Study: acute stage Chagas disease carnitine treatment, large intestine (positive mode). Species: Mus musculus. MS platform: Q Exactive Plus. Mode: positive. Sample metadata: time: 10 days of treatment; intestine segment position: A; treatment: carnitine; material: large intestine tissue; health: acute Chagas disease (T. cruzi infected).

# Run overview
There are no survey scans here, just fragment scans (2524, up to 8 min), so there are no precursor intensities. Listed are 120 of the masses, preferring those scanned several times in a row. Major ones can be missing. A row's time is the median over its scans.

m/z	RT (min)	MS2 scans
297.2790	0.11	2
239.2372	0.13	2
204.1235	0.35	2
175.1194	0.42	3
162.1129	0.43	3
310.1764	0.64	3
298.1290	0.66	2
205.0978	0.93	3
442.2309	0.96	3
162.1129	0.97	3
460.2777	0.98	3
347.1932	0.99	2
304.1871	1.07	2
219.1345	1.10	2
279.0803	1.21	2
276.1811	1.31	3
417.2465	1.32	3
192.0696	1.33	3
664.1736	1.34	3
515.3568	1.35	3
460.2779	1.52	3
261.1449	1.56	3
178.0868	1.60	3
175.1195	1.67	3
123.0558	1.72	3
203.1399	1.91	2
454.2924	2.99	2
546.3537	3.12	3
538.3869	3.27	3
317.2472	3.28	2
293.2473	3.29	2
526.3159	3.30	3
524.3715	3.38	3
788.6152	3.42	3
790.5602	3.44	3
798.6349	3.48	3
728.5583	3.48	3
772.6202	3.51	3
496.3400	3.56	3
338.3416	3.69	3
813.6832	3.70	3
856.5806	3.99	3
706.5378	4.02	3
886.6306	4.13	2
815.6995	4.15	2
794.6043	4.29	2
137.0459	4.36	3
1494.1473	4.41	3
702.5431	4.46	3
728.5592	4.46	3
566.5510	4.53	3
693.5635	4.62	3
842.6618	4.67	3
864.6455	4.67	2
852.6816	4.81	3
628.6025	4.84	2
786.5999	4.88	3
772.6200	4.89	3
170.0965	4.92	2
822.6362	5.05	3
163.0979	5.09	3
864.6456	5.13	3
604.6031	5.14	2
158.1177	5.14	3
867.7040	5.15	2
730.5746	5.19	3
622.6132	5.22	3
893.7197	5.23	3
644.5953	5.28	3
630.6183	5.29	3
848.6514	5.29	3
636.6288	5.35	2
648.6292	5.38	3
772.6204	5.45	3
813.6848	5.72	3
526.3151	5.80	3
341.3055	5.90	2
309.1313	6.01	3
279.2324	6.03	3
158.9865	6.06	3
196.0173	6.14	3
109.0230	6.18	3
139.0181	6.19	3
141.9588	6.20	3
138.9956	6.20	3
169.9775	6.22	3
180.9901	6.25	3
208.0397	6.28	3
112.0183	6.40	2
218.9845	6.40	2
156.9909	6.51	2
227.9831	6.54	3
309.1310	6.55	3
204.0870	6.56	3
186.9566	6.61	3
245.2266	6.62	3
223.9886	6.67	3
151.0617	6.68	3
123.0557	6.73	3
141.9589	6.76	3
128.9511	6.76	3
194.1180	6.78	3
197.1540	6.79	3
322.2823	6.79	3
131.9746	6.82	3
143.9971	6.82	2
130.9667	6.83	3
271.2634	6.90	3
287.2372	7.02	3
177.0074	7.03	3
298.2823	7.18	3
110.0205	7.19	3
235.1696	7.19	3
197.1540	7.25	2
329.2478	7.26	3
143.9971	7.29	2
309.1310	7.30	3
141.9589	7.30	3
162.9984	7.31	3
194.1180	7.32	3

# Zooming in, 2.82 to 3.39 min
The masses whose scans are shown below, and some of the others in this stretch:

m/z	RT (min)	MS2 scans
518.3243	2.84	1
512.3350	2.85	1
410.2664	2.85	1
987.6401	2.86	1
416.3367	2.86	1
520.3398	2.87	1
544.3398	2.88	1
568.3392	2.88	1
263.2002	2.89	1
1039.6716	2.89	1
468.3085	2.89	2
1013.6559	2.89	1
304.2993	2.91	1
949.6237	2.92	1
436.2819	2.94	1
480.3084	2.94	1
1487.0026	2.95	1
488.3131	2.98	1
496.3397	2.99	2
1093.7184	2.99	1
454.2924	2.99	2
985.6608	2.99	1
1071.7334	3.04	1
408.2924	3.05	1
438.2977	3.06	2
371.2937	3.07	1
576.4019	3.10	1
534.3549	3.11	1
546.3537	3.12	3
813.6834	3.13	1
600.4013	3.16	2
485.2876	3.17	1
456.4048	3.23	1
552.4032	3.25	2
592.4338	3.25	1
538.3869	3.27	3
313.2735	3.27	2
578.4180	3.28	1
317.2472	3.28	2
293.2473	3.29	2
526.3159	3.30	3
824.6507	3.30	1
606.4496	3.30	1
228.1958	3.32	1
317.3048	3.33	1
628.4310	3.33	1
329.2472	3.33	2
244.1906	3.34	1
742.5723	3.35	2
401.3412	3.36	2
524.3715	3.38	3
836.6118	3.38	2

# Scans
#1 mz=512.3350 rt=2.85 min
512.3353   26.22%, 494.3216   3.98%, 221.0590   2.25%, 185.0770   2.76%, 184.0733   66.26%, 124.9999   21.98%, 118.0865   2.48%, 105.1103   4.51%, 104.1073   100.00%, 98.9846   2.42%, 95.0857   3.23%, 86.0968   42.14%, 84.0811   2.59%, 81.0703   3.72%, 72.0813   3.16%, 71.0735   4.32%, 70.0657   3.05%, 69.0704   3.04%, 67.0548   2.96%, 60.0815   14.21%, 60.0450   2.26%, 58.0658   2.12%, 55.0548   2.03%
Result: A weak lead: LPC 16:0;O, C24H50NO8P, [M+H]+. (p = 0.97).
Assigned peaks:
- 512.3353 C24H51NO8P+ precursor
- 184.0733 C5H15NO4P+
- 124.9999 C2H6O4P+
- 104.1073 C5H14NO+
- 86.0968 C5H12N+
- 60.0815 C3H10N+

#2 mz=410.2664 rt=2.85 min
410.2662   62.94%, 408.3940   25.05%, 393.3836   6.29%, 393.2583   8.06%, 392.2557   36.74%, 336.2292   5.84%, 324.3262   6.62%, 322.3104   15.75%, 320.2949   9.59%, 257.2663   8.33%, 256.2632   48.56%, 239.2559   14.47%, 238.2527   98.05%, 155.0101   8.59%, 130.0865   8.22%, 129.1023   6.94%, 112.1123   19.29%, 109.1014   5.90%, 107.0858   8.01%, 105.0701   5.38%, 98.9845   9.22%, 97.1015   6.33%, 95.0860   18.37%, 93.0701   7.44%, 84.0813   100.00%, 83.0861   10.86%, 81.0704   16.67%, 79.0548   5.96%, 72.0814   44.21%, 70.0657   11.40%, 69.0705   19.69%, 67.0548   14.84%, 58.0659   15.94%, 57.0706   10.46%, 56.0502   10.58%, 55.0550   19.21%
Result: Likely the lipid LPE O-14:1 (C19H40NO6P, [M+H]+). (p = 0.86).
Assigned peaks:
- 410.2662 C19H41NO6P+ precursor
- 392.2557 C19H39NO5P+ (loss of H2O)
- 336.2292 C16H35NO4P+ (loss of C3H6O2)
- 256.2632 C16H34NO+ (loss of C3H7O5P)
- 238.2527 C16H32N+ (loss of C3H9O6P)
- 155.0101 C3H8O5P+
- 130.0865 C6H12NO2+
- 112.1123 C7H14N+
- 109.1014 C8H13+
- 107.0858 C8H11+
- 105.0701 C8H9+
- 98.9845 H4O4P+
- 97.1015 C7H13+
- 95.0860 C7H11+
- 93.0701 C7H9+
- 84.0813 C5H10N+
- 83.0861 C6H11+
- 81.0704 C6H9+
- 79.0548 C6H7+
- 72.0814 C4H10N+
- 70.0657 C4H8N+
- 69.0705 C5H9+
- 67.0548 C5H7+
- 58.0659 C3H8N+
- 57.0706 C4H9+
- 56.0502 C3H6N+
- 55.0550 C4H7+

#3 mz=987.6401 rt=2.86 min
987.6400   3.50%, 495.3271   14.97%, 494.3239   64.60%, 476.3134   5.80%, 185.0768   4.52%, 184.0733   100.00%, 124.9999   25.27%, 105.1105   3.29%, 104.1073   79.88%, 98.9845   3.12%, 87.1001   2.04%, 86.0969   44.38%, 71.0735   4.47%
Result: Ion formula probably C48H97N2O14P2+. (p = 0.88).
Assigned peaks:
- 987.6400 C48H97N2O14P2+ precursor
- 476.3134 C24H47NO6P+
- 184.0733 C5H15NO4P+
- 124.9999 C2H6O4P+
- 104.1073 C5H14NO+
- 86.0969 C5H12N+

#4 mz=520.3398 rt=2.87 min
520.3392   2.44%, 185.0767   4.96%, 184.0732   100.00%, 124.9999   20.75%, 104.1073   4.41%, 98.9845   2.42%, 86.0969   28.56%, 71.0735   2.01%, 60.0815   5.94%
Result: Fragments are those of a lysophosphatidylcholine. Mass fits LPC 18:2, C26H50NO7P, as [M+H]+.
Assigned peaks:
- 520.3392 C26H51NO7P+ precursor
- 184.0732 C5H15NO4P+
- 124.9999 C2H6O4P+
- 104.1073 C5H14NO+
- 86.0969 C5H12N+
- 60.0815 C3H10N+

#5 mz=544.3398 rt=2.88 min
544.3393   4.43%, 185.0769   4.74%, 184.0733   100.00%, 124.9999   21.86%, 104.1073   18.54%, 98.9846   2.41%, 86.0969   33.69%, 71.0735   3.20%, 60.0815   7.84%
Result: Ion formula probably C26H52NNaO7P+. (p = 0.89). Class: Glycerophospholipids. Another ion of the same compound would help confirm this.
Assigned peaks:
- 544.3393 C26H52NNaO7P+ precursor
- 104.1073 C5H14NO+
- 86.0969 C5H12N+
- 60.0815 C3H10N+

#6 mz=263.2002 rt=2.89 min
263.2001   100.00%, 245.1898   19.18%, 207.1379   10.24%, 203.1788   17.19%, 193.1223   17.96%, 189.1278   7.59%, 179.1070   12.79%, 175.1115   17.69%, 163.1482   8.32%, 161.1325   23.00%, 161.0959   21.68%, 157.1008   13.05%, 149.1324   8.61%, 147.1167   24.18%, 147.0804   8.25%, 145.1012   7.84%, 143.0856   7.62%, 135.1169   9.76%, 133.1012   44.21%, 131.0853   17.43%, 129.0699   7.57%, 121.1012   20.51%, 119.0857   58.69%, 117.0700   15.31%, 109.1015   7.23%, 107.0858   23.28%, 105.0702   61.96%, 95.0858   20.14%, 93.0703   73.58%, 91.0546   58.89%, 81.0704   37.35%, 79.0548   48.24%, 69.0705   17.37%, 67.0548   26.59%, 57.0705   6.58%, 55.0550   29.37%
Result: A weak lead: FA 17:3;O, C17H28O3, [M+H-H2O]+. (p = 0.69).
Assigned peaks:
- 263.2001 C17H27O2+ precursor
- 245.1898 C17H25O+ (loss of H2O)
- 207.1379 C13H19O2+ (loss of C4H8)
- 203.1788 C15H23+ (loss of C2H4O2)
- 193.1223 C12H17O2+ (loss of C5H10)
- 189.1278 C13H17O+ (loss of C4H10O)
- 179.1070 C11H15O2+ (loss of C6H12)
- 175.1115 C12H15O+ (loss of C5H12O)
- 163.1482 C12H19+ (loss of C5H8O2)
- 161.1325 C12H17+ (loss of C5H10O2)
- 161.0959 C11H13O+ (loss of C6H14O)
- 149.1324 C11H17+ (loss of C6H10O2)
- 147.1167 C11H15+ (loss of C6H12O2)
- 147.0804 C10H11O+ (loss of C7H16O)
- 145.1012 C11H13+ (loss of C6H14O2)
- 143.0856 C11H11+
- 135.1169 C10H15+ (loss of C7H12O2)
- 133.1012 C10H13+ (loss of C7H14O2)
- 131.0853 C10H11+ (loss of C7H16O2)
- 129.0699 C10H9+
- 121.1012 C9H13+ (loss of C8H14O2)
- 119.0857 C9H11+ (loss of C8H16O2)
- 117.0700 C9H9+ (loss of C8H18O2)
- 109.1015 C8H13+ (loss of C9H14O2)
- 107.0858 C8H11+ (loss of C9H16O2)
- 105.0702 C8H9+ (loss of C9H18O2)
- 95.0858 C7H11+ (loss of C10H16O2)
- 93.0703 C7H9+ (loss of C10H18O2)
- 91.0546 C7H7+ (loss of C10H20O2)
- 81.0704 C6H9+ (loss of C11H18O2)
- 79.0548 C6H7+ (loss of C11H20O2)
- 69.0705 C5H9+ (loss of C12H18O2)
- 67.0548 C5H7+ (loss of C12H20O2)
- 57.0705 C4H9+
- 55.0550 C4H7+

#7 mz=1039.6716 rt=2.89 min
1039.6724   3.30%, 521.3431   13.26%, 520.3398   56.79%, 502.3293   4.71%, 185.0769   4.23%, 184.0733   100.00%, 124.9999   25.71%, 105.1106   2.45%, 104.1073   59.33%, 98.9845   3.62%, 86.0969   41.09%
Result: Appears at about the same time as scan 4, and the two masses fit one molecule, C26H50NO7P, as [M+H]+ there and [2M+H]+ here. The ion is then C52H101N2O14P2+.
Assigned peaks:
- 1039.6724 C52H101N2O14P2+ precursor
- 502.3293 C26H49NO6P+
- 184.0733 C5H15NO4P+
- 124.9999 C2H6O4P+
- 104.1073 C5H14NO+
- 86.0969 C5H12N+

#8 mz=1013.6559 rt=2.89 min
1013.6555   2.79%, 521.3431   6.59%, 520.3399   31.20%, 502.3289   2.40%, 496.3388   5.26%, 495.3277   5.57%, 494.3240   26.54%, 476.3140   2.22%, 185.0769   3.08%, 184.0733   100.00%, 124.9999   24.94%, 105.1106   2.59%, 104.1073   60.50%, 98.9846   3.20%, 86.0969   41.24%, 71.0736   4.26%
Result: Likely the lipid LPC 16:0 (C24H50NO7P, [2M+Na]+). Another ion of the same compound would help confirm this. (p = 0.75).
Assigned peaks:
- 1013.6555 C48H100N2NaO14P2+ precursor
- 104.1073 C5H14NO+
- 86.0969 C5H12N+

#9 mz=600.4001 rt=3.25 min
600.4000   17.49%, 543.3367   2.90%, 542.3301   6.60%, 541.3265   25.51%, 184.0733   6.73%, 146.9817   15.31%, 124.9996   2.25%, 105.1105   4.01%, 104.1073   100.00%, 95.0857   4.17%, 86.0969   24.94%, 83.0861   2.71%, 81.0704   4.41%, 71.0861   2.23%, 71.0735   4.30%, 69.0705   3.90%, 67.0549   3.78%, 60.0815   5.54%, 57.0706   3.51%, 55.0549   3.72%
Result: Lipid LPC 22:1 (C30H60NO7P, [M+Na]+); chains and positions are not fixed. (p = 0.94).
Assigned peaks:
- 600.4000 C30H60NNaO7P+ precursor
- 541.3265 C27H51NaO7P+ (loss of C3H9N)
- 146.9817 C2H5NaO4P+
- 104.1073 C5H14NO+
- 95.0857 C7H11+
- 86.0969 C5H12N+
- 81.0704 C6H9+
- 60.0815 C3H10N+

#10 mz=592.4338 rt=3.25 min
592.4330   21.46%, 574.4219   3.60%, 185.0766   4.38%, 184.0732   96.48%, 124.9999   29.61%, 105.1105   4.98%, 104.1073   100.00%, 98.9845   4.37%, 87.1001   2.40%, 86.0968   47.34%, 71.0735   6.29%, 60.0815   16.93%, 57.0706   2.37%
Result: LPC 23:1, C31H62NO7P, [M+H]+; lysophosphatidylcholine by its class-specific fragments.
Assigned peaks:
- 592.4330 C31H63NO7P+ precursor
- 184.0732 C5H15NO4P+
- 124.9999 C2H6O4P+
- 104.1073 C5H14NO+
- 98.9845 H4O4P+
- 86.0968 C5H12N+
- 60.0815 C3H10N+

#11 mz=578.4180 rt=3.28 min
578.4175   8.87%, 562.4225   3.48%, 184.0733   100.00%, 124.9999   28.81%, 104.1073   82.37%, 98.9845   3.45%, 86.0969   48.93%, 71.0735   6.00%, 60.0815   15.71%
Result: LPC 22:1, C30H60NO7P, [M+H]+; lysophosphatidylcholine by its class-specific fragments.
Assigned peaks:
- 578.4175 C30H61NO7P+ precursor
- 184.0733 C5H15NO4P+
- 124.9999 C2H6O4P+
- 104.1073 C5H14NO+
- 86.0969 C5H12N+
- 60.0815 C3H10N+

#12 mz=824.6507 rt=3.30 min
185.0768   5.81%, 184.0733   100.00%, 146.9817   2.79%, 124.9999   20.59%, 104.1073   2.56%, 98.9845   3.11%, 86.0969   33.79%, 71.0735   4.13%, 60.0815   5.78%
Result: Likely formula C48H90NO7P ([M+H]+, ion C48H91NO7P+). (p = 0.95). Class: Glycerophospholipids.
Assigned peaks:
- 184.0733 C5H15NO4P+
- 124.9999 C2H6O4P+
- 86.0969 C5H12N+
- 60.0815 C3H10N+

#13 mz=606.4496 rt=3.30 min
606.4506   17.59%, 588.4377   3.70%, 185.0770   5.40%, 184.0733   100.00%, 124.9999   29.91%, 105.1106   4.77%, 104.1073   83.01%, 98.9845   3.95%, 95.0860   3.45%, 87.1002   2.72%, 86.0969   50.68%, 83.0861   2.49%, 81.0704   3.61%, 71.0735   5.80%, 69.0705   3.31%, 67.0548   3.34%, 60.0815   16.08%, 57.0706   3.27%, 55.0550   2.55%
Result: Level 3: LPC 24:1 | C32H64NO7P | [M+H]+.
Assigned peaks:
- 606.4506 C32H65NO7P+ precursor
- 184.0733 C5H15NO4P+
- 124.9999 C2H6O4P+
- 104.1073 C5H14NO+
- 86.0969 C5H12N+
- 60.0815 C3H10N+

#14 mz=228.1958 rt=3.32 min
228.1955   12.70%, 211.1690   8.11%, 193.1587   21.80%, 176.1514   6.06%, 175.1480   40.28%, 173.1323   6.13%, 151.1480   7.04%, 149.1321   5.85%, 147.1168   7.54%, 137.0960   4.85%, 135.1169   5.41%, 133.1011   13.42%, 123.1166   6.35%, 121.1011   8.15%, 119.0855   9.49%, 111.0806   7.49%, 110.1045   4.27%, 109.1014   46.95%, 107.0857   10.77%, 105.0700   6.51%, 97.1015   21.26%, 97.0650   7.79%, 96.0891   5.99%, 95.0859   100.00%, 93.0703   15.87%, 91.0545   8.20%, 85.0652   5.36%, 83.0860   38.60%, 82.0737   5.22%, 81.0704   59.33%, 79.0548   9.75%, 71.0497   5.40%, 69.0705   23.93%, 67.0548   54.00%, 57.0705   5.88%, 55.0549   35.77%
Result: Ion formula C13H26NO2+; adduct and structure open. (p = 1.00).
Assigned peaks:
- 228.1955 C13H26NO2+ precursor
- 211.1690 C13H23O2+ (loss of NH3)
- 193.1587 C13H21O+ (loss of H2O + NH3)
- 175.1480 C13H19+ (loss of 2 H2O + NH3)
- 151.1480 C11H19+ (loss of C2H7NO2)
- 149.1321 C11H17+
- 147.1168 C11H15+
- 135.1169 C10H15+
- 133.1011 C10H13+
- 123.1166 C9H15+ (loss of C4H11NO2)
- 121.1011 C9H13+
- 119.0855 C9H11+
- 111.0806 C7H11O+ (loss of C6H15NO)
- 109.1014 C8H13+ (loss of C5H13NO2)
- 107.0857 C8H11+
- 105.0700 C8H9+
- 97.1015 C7H13+ (loss of C6H13NO2)
- 97.0650 C6H9O+ (loss of C7H17NO)
- 95.0859 C7H11+ (loss of C6H15NO2)
- 93.0703 C7H9+
- 91.0545 C7H7+
- 85.0652 C5H9O+ (loss of C8H17NO)
- 83.0860 C6H11+ (loss of C7H15NO2)
- 81.0704 C6H9+ (loss of C7H17NO2)
- 79.0548 C6H7+
- 71.0497 C4H7O+ (loss of C9H19NO)
- 69.0705 C5H9+ (loss of C8H17NO2)
- 67.0548 C5H7+ (loss of C8H19NO2)
- 57.0705 C4H9+ (loss of C9H17NO2)
- 55.0549 C4H7+ (loss of C9H19NO2)

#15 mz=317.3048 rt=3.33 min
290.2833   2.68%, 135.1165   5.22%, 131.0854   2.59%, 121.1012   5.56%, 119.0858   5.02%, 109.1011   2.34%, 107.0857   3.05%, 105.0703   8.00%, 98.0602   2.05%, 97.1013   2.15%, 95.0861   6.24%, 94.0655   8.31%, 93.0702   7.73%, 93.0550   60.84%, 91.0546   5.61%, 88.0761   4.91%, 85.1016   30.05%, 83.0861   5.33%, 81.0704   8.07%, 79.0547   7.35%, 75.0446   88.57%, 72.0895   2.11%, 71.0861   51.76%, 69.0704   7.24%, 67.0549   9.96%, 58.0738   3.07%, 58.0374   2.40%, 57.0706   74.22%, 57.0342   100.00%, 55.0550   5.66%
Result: Tentative: MG O-16:0 (C19H40O3, [M+H]+).
Assigned peaks:
- 97.1013 C7H13+
- 93.0550 C3H9O3+
- 85.1016 C6H13+
- 75.0446 C3H7O2+
- 71.0861 C5H11+
- 69.0704 C5H9+
- 57.0706 C4H9+
- 57.0342 C3H5O+

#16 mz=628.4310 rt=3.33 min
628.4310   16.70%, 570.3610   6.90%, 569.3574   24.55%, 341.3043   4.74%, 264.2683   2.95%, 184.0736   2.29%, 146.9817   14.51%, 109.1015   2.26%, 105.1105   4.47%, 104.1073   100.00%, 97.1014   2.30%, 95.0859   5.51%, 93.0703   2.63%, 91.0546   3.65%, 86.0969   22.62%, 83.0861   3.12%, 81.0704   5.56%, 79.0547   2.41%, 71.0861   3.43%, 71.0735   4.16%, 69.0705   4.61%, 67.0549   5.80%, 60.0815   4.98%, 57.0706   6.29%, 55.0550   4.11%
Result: Elutes with scan 13, and the two masses fit one molecule, C32H64NO7P, as [M+H]+ there and [M+Na]+ here. Lipid LPC 24:1 (C32H64NO7P, [M+Na]+); chains and positions are not fixed. (p = 0.94).
Assigned peaks:
- 628.4310 C32H64NNaO7P+ precursor
- 569.3574 C29H55NaO7P+ (loss of C3H9N)
- 341.3043 C21H41O3+
- 146.9817 C2H5NaO4P+
- 104.1073 C5H14NO+
- 95.0859 C7H11+
- 86.0969 C5H12N+
- 81.0704 C6H9+
- 69.0705 C5H9+
- 67.0549 C5H7+
- 60.0815 C3H10N+
- 57.0706 C4H9+
- 55.0550 C4H7+

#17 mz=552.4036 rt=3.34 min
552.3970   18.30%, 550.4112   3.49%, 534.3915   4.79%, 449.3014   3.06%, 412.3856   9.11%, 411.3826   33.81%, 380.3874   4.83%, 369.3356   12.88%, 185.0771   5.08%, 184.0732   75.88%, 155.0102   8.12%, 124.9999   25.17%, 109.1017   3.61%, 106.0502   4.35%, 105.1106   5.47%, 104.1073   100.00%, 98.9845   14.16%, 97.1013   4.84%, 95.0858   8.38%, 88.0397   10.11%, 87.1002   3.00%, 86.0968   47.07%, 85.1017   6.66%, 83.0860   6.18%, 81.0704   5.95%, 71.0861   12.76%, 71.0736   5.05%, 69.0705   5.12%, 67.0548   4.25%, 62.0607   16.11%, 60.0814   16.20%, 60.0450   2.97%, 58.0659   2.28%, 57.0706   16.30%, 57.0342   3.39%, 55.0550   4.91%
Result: Ion formula C28H59NO7P+; adduct and structure open. (p = 1.00). Class: Glycerophospholipids.
Assigned peaks:
- 534.3915 C28H57NO6P+ (loss of H2O)
- 411.3826 C26H51O3+ (loss of C2H8NO4P)
- 369.3356 C23H45O3+ (loss of C5H14NO4P)
- 184.0732 C5H15NO4P+
- 155.0102 C3H8O5P+
- 124.9999 C2H6O4P+
- 106.0502 C3H8NO3+
- 104.1073 C5H14NO+
- 98.9845 H4O4P+
- 97.1013 C7H13+
- 95.0858 C7H11+
- 88.0397 C3H6NO2+
- 86.0968 C5H12N+
- 85.1017 C6H13+
- 83.0860 C6H11+
- 81.0704 C6H9+
- 71.0861 C5H11+
- 69.0705 C5H9+
- 67.0548 C5H7+
- 62.0607 C2H8NO+
- 60.0814 C3H10N+
- 57.0706 C4H9+
- 55.0550 C4H7+

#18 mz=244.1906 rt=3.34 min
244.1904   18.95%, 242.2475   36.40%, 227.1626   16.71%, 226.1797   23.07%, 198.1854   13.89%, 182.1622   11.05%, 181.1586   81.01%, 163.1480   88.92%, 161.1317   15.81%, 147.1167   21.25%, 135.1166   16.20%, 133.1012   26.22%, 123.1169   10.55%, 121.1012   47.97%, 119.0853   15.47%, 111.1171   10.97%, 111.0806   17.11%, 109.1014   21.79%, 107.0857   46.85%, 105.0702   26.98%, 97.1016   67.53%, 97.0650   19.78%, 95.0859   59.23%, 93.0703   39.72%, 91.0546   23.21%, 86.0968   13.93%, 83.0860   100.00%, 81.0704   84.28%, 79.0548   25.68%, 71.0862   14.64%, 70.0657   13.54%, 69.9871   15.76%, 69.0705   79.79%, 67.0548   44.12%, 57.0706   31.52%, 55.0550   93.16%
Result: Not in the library, but it fragments like Brassylic acid (O=C(O)CCCCCCCCCCCC(=O)O) offset by -0.9840 = +HN -O. (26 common, 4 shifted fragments) Likely C13H25NO3, observed as [M+H]+. Reads as O replaced by NH (such as acid to amide). Treat the relationship as a lead only.
Assigned peaks:
- 244.1904 C13H26NO3+ precursor
- 226.1797 C13H24NO2+ (loss of H2O)
- 198.1854 C12H24NO+ (loss of CH2O2)
- 181.1586 C12H21O+ (loss of CH5NO2)
- 163.1480 C12H19+
- 147.1167 C11H15+
- 135.1166 C10H15+
- 123.1169 C9H15+ (loss of C4H11NO3)
- 121.1012 C9H13+
- 111.0806 C7H11O+ (loss of C6H15NO2)
- 109.1014 C8H13+ (loss of C5H13NO3)
- 107.0857 C8H11+
- 105.0702 C8H9+
- 97.1016 C7H13+ (loss of C6H13NO3)
- 97.0650 C6H9O+ (loss of C7H17NO2)
- 95.0859 C7H11+ (loss of C6H15NO3)
- 93.0703 C7H9+
- 91.0546 C7H7+
- 83.0860 C6H11+ (loss of C7H15NO3)
- 81.0704 C6H9+ (loss of C7H17NO3)
- 79.0548 C6H7+
- 71.0862 C5H11+ (loss of C8H15NO3)
- 70.0657 C4H8N+ (loss of C9H18O3)
- 69.0705 C5H9+ (loss of C8H17NO3)
- 67.0548 C5H7+ (loss of C8H19NO3)
- 57.0706 C4H9+ (loss of C9H17NO3)
- 55.0550 C4H7+ (loss of C9H19NO3)

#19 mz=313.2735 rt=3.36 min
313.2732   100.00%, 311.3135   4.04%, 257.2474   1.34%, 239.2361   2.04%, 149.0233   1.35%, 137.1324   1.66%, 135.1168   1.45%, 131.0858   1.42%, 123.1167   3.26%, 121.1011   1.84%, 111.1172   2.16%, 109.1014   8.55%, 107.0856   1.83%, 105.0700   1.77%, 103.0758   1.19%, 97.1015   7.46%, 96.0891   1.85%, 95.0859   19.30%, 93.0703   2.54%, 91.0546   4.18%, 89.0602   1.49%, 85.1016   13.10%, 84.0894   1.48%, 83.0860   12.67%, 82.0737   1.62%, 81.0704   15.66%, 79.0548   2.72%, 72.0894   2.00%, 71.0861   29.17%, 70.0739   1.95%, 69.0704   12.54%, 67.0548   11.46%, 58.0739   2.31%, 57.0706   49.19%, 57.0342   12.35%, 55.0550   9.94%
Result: Ion formula C19H37O3+; adduct and structure open. Possibly formed in the source. (p = 1.00).
Assigned peaks:
- 313.2732 C19H37O3+ precursor
- 123.1167 C9H15+ (loss of C10H22O3)
- 111.1172 C8H15+
- 109.1014 C8H13+
- 97.1015 C7H13+
- 95.0859 C7H11+
- 93.0703 C7H9+
- 91.0546 C7H7+
- 85.1016 C6H13+
- 83.0860 C6H11+
- 81.0704 C6H9+
- 79.0548 C6H7+
- 71.0861 C5H11+
- 69.0704 C5H9+
- 67.0548 C5H7+
- 57.0706 C4H9+
- 57.0342 C3H5O+
- 55.0550 C4H7+

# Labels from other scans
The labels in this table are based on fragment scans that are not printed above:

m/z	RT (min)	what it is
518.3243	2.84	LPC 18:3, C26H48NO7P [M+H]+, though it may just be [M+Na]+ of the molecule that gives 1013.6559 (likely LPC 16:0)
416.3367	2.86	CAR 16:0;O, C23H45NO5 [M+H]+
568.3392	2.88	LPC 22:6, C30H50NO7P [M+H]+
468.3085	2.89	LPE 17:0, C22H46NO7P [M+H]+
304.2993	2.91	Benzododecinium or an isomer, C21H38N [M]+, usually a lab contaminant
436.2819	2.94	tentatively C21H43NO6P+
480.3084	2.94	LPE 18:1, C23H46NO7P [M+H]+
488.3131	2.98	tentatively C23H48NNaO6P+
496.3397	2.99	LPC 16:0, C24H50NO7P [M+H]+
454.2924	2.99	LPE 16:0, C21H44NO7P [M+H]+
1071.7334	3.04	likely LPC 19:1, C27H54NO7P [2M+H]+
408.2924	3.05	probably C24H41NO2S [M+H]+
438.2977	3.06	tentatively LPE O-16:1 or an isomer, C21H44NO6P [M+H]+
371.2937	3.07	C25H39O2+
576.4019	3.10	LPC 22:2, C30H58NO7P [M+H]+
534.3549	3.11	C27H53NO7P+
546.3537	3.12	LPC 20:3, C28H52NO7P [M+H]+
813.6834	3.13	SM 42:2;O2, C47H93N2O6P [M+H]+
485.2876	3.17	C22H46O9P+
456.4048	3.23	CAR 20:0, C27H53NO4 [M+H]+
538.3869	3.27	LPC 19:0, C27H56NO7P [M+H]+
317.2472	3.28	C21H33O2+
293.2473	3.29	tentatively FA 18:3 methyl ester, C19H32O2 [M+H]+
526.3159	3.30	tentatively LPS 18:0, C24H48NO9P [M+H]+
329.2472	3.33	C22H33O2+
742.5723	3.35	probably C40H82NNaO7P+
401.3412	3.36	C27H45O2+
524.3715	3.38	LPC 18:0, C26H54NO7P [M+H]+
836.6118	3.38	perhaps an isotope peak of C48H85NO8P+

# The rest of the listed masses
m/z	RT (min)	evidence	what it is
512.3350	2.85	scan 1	tentatively LPC 16:0;O, C24H50NO8P [M+H]+
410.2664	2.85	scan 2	likely LPE O-14:1, C19H40NO6P [M+H]+
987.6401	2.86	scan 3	tentatively C48H97N2O14P2+
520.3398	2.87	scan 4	LPC 18:2, C26H50NO7P [M+H]+
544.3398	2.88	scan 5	tentatively C26H52NNaO7P+
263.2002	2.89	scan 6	tentatively FA 17:3;O, C17H28O3 [M+H-H2O]+
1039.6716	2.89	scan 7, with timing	probably [2M+H]+ of the molecule that gives 520.3398 (LPC 18:2)
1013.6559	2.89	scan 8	likely LPC 16:0, C24H50NO7P [2M+Na]+
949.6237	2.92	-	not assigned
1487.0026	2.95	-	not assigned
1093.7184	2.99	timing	probably [2M+Na]+ of the molecule that gives 1071.7334 (likely LPC 19:1)
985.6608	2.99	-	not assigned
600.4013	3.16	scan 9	LPC 22:1, C30H60NO7P [M+Na]+
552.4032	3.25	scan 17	C28H59NO7P+
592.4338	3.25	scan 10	LPC 23:1, C31H62NO7P [M+H]+
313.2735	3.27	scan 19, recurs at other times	C19H37O3+ (perhaps background, or a peak's tail)
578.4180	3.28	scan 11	LPC 22:1, C30H60NO7P [M+H]+
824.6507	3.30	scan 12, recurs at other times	probably C48H90NO7P [M+H]+ (perhaps background, or a peak's tail)
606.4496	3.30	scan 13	LPC 24:1, C32H64NO7P [M+H]+
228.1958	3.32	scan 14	C13H26NO2+
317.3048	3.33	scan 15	tentatively MG O-16:0 or an isomer, C19H40O3 [M+H]+
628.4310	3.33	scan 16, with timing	probably [M+Na]+ of the molecule that gives 606.4496 (LPC 24:1)
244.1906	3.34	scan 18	probably C13H25NO3 [M+H]+

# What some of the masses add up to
- At 2.87 min, 2 masses probably come from one molecule, LPC 18:2 (C26H50NO7P): 520.3398 [M+H]+ and 1039.6716 [2M+H]+.
- At 3.04 min, 2 masses probably come from one molecule, likely LPC 19:1 (C27H54NO7P): 1071.7334 [2M+H]+ and 1093.7184 [2M+Na]+.
- At 3.30 min, 2 masses probably come from one molecule, LPC 24:1 (C32H64NO7P): 606.4496 [M+H]+ and 628.4310 [M+Na]+.